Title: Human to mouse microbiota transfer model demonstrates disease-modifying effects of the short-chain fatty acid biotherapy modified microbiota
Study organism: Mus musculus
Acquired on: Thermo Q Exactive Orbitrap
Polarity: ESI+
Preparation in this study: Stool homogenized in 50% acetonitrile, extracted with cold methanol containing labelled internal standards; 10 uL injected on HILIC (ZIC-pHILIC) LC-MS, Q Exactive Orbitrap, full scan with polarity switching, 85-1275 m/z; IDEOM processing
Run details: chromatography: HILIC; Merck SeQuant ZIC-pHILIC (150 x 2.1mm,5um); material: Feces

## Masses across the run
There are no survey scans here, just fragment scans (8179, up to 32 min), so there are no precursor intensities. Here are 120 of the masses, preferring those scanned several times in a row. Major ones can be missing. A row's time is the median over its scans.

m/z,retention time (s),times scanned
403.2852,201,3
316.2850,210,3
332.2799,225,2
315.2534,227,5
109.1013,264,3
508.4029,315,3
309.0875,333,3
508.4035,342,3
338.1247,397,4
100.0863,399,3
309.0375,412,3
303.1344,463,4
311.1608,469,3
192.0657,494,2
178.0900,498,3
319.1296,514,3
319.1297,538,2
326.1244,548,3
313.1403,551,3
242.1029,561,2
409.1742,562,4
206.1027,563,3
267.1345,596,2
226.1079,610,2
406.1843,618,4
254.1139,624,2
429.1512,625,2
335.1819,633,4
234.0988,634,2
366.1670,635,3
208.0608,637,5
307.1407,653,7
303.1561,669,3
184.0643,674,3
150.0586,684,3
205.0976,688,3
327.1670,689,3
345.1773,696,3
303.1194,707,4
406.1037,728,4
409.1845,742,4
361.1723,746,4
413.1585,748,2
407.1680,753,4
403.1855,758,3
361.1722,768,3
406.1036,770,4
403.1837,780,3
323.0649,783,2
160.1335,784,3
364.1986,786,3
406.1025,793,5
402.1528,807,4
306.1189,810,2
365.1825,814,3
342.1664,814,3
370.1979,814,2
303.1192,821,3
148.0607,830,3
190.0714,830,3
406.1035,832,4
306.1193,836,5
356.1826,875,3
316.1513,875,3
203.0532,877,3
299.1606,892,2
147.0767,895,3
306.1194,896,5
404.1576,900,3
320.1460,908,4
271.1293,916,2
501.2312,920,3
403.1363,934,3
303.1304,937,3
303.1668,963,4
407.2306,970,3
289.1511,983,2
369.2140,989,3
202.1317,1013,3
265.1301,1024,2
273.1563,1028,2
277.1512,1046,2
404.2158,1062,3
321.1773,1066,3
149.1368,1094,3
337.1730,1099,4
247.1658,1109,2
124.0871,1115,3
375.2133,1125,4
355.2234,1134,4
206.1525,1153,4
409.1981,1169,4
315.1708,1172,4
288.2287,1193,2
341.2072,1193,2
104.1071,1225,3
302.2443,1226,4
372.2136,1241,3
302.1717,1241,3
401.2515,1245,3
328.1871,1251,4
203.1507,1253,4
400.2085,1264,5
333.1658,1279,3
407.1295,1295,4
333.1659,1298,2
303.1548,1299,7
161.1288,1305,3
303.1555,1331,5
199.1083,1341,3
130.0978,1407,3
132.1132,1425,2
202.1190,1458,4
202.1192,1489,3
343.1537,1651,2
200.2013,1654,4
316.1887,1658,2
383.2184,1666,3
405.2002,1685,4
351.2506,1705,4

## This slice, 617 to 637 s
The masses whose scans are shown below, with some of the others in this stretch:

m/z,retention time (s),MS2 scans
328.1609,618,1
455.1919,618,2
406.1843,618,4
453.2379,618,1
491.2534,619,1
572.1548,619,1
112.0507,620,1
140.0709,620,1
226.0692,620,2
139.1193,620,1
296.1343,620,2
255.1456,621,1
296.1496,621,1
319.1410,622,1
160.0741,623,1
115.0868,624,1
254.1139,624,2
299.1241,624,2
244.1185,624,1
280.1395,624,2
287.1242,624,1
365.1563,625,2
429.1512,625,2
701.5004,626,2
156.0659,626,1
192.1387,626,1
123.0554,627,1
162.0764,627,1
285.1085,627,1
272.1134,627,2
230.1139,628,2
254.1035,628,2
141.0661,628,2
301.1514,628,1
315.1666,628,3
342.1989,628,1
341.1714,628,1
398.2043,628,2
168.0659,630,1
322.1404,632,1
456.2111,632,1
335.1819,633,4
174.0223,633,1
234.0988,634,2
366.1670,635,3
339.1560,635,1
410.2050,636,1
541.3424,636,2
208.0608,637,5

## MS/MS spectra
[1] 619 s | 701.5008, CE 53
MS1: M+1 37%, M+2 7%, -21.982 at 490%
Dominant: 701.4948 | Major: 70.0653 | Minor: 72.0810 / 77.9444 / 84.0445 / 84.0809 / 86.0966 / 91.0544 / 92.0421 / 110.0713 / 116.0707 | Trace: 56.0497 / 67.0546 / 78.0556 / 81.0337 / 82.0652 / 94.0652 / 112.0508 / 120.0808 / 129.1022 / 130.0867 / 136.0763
By mass alone: 86.0966 C5H12N+, 84.0809 C5H10N+, 84.0445 C4H6NO+, 72.0810 C4H10N+, 70.0653 C4H8N+. No confident formula. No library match.

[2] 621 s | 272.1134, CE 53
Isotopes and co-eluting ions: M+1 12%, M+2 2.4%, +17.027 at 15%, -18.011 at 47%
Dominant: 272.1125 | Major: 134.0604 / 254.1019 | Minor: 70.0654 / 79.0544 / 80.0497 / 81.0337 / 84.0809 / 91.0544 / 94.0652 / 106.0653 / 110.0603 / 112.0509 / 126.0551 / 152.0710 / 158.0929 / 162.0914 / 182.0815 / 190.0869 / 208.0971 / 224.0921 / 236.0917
Composition C12H18NO6+; not identified further.

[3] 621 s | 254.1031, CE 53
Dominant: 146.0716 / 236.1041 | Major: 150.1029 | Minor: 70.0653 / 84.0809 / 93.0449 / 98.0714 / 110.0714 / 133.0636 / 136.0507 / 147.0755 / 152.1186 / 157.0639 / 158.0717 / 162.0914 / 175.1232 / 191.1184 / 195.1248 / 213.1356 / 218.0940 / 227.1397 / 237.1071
By mass alone: 158.0717 C9H8N3+, 150.1029 C8H12N3+, 146.0716 C8H8N3+, 110.0714 C5H8N3+, 84.0809 C5H10N+. No confident formula. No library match. The spectrum may be mixed.

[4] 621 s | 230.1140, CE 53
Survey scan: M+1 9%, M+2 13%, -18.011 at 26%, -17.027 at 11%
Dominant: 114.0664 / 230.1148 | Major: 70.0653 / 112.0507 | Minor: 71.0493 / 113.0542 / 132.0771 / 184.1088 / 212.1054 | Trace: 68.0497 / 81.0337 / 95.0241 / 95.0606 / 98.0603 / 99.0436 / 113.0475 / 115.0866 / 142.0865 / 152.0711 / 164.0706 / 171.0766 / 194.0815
Fragments: 114.0664 C4H8N3O+, 112.0507 C4H6N3O+, 70.0653 C4H8N+. Composition C9H16N3O4+; not identified further.

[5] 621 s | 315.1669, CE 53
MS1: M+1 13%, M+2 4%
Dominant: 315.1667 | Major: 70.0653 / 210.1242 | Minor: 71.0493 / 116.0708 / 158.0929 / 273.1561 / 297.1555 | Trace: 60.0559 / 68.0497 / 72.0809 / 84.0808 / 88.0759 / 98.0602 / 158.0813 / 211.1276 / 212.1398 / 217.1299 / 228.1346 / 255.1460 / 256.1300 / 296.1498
Assigned product ions: 273.1561 C11H21N4O4+, 210.1242 C10H16N3O2+, 71.0493 C4H7O+, 70.0653 C4H8N+. Composition C13H23N4O5+; not identified further. Class: Carboxylic acids and derivatives.

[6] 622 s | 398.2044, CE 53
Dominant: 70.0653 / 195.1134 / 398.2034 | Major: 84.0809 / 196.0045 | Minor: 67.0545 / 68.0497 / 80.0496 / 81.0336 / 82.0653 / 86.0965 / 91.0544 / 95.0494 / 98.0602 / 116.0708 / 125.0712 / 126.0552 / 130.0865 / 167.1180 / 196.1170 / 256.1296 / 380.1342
By mass alone: 130.0865 C6H12NO2+, 116.0708 C5H10NO2+, 98.0602 C5H8NO+, 84.0809 C5H10N+, 70.0653 C4H8N+. Tentative formulas, best first: C17H28N5O6+ 0.40. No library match. The spectrum may be mixed.

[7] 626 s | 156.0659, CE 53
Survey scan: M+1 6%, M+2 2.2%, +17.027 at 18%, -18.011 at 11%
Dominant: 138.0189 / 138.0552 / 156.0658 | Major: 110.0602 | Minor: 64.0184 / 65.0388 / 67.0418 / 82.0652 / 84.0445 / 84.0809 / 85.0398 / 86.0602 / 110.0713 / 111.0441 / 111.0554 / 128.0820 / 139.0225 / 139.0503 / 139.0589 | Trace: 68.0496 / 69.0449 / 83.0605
Losses from the precursor: H2O to 138.0552, CH2O2 to 110.0602, C2H2O3 to 82.0652. Tentative composition C7H10NO3+. This spectrum alone may not be enough to confirm it.

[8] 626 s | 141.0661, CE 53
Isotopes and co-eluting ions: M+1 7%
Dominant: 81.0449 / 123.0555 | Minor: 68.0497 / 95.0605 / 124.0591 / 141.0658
Losses from the precursor: H2O to 123.0555, CH2O2 to 95.0605, C2H4O2 to 81.0449. Tentatively imidazole propionate, O=C(O)CCc1c[nH]cn1 (C6H8N2O2, [M+H]+). Class: Azoles.
Structure candidates for C6H8N2O2 [M+H]+, most likely first: 0.53 imidazole propionate, O=C(O)CCc1c[nH]cn1; 0.05 2-(1,2-dihydropyrazin-2-yl)acetic acid, O=C(O)CC1C=NC=CN1; 0.42 none of these

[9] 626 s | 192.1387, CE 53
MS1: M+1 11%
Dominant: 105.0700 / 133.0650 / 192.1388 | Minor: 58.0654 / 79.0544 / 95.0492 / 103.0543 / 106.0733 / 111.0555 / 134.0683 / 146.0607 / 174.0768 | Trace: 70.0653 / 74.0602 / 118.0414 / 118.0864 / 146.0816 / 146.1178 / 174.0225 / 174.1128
Losses from the precursor: C3H9N to 133.0650. [M]+ of C12H18NO, probably (4-acetylphenyl)methyl-trimethylazanium, CC(=O)c1ccc(C[N+](C)(C)C)cc1.
Structure candidates for C12H18NO [M]+, most likely first: 0.71 (4-acetylphenyl)methyl-trimethylazanium, CC(=O)c1ccc(C[N+](C)(C)C)cc1; 0.29 none of these

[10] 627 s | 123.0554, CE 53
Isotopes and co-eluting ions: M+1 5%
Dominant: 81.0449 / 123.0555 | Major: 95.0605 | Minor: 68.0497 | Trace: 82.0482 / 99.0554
Assigned ions: 95.0605 C5H7N2+, 81.0449 C4H5N2+, 68.0497 C4H6N+. Composition C6H7N2O+; not identified further. Class: Azoles.

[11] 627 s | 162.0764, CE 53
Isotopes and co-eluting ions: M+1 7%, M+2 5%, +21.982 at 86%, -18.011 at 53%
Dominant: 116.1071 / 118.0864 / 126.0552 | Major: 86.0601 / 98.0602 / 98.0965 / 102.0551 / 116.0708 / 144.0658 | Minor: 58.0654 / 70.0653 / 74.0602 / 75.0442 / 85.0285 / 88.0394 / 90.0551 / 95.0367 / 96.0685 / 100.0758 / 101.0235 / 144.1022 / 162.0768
Losses from the precursor: H2O to 144.0658, 2 H2O to 126.0552, CO2 to 118.0864, C2H4O2 to 102.0551. C6H12NO4+; most likely C6H11NO4 as [M+H]+. No structure assigned.

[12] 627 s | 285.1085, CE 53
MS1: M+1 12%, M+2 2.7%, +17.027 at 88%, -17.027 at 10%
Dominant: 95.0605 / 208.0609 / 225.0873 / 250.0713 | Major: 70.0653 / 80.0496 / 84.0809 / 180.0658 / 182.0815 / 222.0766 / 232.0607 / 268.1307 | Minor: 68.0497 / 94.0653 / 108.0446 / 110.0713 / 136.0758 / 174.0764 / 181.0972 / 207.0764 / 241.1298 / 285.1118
Losses from the precursor: H2O + NH3 to 250.0713, C2H4O2 to 225.0873. Assigned ions: 250.0713 C12H12NO5+, 225.0873 C10H13N2O4+, 208.0609 C10H10NO4+, 180.0658 C9H10NO3+, 95.0605 C5H7N2+, 70.0653 C4H8N+. Tentative composition C12H17N2O6+.

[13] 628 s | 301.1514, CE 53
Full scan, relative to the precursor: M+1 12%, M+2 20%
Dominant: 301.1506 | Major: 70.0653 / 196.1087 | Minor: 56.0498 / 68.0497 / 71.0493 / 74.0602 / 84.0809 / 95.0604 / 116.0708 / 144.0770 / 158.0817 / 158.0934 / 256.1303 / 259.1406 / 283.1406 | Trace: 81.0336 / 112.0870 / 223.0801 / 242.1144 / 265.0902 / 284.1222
C12H21N4O5+; most likely C12H20N4O5 as [M+H]+. No structure assigned. Class: Carboxylic acids and derivatives.

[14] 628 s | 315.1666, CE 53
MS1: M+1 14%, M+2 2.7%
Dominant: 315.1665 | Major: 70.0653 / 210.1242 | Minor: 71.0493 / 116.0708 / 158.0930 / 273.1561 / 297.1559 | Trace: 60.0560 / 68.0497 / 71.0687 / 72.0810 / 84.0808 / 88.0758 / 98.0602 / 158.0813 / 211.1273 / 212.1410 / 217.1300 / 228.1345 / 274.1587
Composition C13H23N4O5+; not identified further. Class: Carboxylic acids and derivatives.

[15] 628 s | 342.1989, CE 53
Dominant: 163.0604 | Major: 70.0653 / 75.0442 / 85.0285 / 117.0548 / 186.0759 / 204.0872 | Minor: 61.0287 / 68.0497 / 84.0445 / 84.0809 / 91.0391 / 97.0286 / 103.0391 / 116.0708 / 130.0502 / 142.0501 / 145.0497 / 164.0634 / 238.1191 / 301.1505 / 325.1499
By mass alone: 163.0604 C6H11O5+, 117.0548 C5H9O3+, 85.0285 C4H5O2+, 75.0442 C3H7O2+, 70.0653 C4H8N+. No confident formula. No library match. The spectrum may be mixed.

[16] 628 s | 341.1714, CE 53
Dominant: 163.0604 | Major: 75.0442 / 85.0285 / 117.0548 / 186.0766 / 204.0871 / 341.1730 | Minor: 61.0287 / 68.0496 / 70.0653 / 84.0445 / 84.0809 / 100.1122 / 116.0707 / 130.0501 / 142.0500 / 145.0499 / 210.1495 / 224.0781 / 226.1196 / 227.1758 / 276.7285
Tentative composition C16H25N2O6+. The spectrum may be mixed.

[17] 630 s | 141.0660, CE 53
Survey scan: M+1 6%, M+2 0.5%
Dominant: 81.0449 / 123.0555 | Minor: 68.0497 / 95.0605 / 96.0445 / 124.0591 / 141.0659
Losses from the precursor: H2O to 123.0555, CH3NO to 96.0445, CH2O2 to 95.0605, C2H4O2 to 81.0449. Tentatively imidazole propionate, O=C(O)CCc1c[nH]cn1 (C6H8N2O2, [M+H]+). Class: Azoles.
Structure candidates for C6H8N2O2 [M+H]+, most likely first: 0.53 imidazole propionate, O=C(O)CCc1c[nH]cn1; 0.05 2-(1,2-dihydropyrazin-2-yl)acetic acid, O=C(O)CC1C=NC=CN1; 0.42 none of these

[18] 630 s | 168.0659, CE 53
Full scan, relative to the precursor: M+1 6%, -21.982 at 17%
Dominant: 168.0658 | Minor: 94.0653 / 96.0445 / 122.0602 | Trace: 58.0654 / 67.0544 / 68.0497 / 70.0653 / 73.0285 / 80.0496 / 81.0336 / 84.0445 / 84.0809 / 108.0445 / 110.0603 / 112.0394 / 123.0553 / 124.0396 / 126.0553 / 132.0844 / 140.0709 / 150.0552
Fragments: 122.0602 C7H8NO+, 96.0445 C5H6NO+. Composition C8H10NO3+; not identified further.

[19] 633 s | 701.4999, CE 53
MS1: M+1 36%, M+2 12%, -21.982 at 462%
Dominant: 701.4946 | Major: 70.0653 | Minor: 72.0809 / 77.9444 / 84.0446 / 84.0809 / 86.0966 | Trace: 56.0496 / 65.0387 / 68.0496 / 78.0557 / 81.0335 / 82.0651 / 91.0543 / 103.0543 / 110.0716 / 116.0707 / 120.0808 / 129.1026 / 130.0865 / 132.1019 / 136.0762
By mass alone: 86.0966 C5H12N+, 84.0809 C5H10N+, 84.0446 C4H6NO+, 72.0809 C4H10N+, 70.0653 C4H8N+. No confident formula. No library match.

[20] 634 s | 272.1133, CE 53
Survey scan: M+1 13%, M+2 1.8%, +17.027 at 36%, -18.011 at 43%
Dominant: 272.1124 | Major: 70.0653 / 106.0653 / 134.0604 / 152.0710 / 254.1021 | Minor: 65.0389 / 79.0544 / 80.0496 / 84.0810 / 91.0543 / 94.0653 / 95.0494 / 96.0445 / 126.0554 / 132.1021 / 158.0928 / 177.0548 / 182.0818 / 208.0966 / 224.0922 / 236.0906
Assigned product ions: 134.0604 C8H8NO+, 106.0653 C7H8N+. Composition C12H18NO6+; not identified further.

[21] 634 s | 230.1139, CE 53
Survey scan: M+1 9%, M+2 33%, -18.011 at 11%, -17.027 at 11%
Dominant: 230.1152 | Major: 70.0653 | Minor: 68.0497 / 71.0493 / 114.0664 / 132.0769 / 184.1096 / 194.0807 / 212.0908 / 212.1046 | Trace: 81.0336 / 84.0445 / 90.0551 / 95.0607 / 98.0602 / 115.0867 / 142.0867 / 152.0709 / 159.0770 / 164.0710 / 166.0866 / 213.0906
Assigned ions: 132.0769 C4H10N3O2+, 114.0664 C4H8N3O+, 71.0493 C4H7O+, 70.0653 C4H8N+. C9H16N3O4+; most likely C9H15N3O4 as [M+H]+. No structure assigned.

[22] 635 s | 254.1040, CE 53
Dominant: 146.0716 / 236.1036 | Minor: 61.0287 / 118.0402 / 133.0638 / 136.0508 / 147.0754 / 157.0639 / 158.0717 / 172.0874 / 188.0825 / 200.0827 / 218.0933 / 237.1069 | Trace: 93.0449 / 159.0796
By mass alone: 172.0874 C10H10N3+, 158.0717 C9H8N3+, 146.0716 C8H8N3+, 118.0402 C6H4N3+, 61.0287 C2H5O2+. No confident formula. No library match. The spectrum may be mixed.

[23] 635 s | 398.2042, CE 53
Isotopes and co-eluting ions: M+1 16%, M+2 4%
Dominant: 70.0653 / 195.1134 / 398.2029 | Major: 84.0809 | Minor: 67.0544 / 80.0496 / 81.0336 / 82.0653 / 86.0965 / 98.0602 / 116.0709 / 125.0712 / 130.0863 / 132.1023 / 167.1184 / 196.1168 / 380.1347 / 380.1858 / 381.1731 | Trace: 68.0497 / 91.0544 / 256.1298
By mass alone: 167.1184 C9H15N2O+, 125.0712 C6H9N2O+, 98.0602 C5H8NO+, 84.0809 C5H10N+, 70.0653 C4H8N+. Tentative formulas, best first: C17H28N5O6+ 0.45. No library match.

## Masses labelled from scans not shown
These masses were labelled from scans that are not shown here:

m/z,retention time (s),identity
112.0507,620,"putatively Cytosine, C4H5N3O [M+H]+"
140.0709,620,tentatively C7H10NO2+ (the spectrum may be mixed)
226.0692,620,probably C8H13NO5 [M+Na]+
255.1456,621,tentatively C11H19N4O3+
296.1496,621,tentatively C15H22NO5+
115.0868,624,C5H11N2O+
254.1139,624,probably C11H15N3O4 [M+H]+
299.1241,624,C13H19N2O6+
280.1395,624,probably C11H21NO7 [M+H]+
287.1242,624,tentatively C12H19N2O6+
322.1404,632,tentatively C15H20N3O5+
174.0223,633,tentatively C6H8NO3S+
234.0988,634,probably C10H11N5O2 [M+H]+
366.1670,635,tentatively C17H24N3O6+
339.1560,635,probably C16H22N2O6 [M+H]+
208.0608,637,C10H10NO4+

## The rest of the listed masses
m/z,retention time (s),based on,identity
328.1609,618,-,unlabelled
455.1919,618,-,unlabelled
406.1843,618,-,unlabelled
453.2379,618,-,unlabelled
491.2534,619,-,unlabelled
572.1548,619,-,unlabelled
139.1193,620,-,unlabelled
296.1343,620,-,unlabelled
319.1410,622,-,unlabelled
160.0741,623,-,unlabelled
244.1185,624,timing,probably [M+H-2H2O]+ of the molecule that gives 280.1395 (C11H21NO7)
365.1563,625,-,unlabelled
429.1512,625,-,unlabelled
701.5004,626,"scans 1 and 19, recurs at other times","unlabelled (perhaps background, or a peak's tail)"
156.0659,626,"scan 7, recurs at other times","tentatively C7H10NO3+ (perhaps background, or a peak's tail)"
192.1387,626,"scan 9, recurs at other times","likely (4-acetylphenyl)methyl-trimethylazanium, C12H18NO [M]+ (perhaps background, or a peak's tail)"
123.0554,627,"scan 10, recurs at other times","C6H7N2O+ (perhaps background, or a peak's tail)"
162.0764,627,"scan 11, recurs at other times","probably C6H11NO4 [M+H]+ (perhaps background, or a peak's tail)"
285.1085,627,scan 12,tentatively C12H17N2O6+
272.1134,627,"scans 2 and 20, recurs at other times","C12H18NO6+ (perhaps background, or a peak's tail)"
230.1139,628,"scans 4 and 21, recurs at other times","probably C9H15N3O4 [M+H]+ (perhaps background, or a peak's tail)"
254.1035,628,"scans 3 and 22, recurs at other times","unlabelled (perhaps background, or a peak's tail)"
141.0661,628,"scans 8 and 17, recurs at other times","tentatively imidazole propionate, C6H8N2O2 [M+H]+ (perhaps background, or a peak's tail)"
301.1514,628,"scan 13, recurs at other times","probably C12H20N4O5 [M+H]+ (perhaps background, or a peak's tail)"
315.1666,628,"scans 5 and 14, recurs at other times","C13H23N4O5+ (perhaps background, or a peak's tail)"
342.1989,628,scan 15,unlabelled
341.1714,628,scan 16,tentatively C16H25N2O6+ (the spectrum may be mixed)
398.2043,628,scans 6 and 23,unlabelled
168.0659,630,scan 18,C8H10NO3+
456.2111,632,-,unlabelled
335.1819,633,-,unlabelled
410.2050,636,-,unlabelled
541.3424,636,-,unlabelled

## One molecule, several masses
- At 624 s, 2 masses probably come from one molecule, C11H21NO7: 280.1395 [M+H]+ and 244.1185 [M+H-2H2O]+.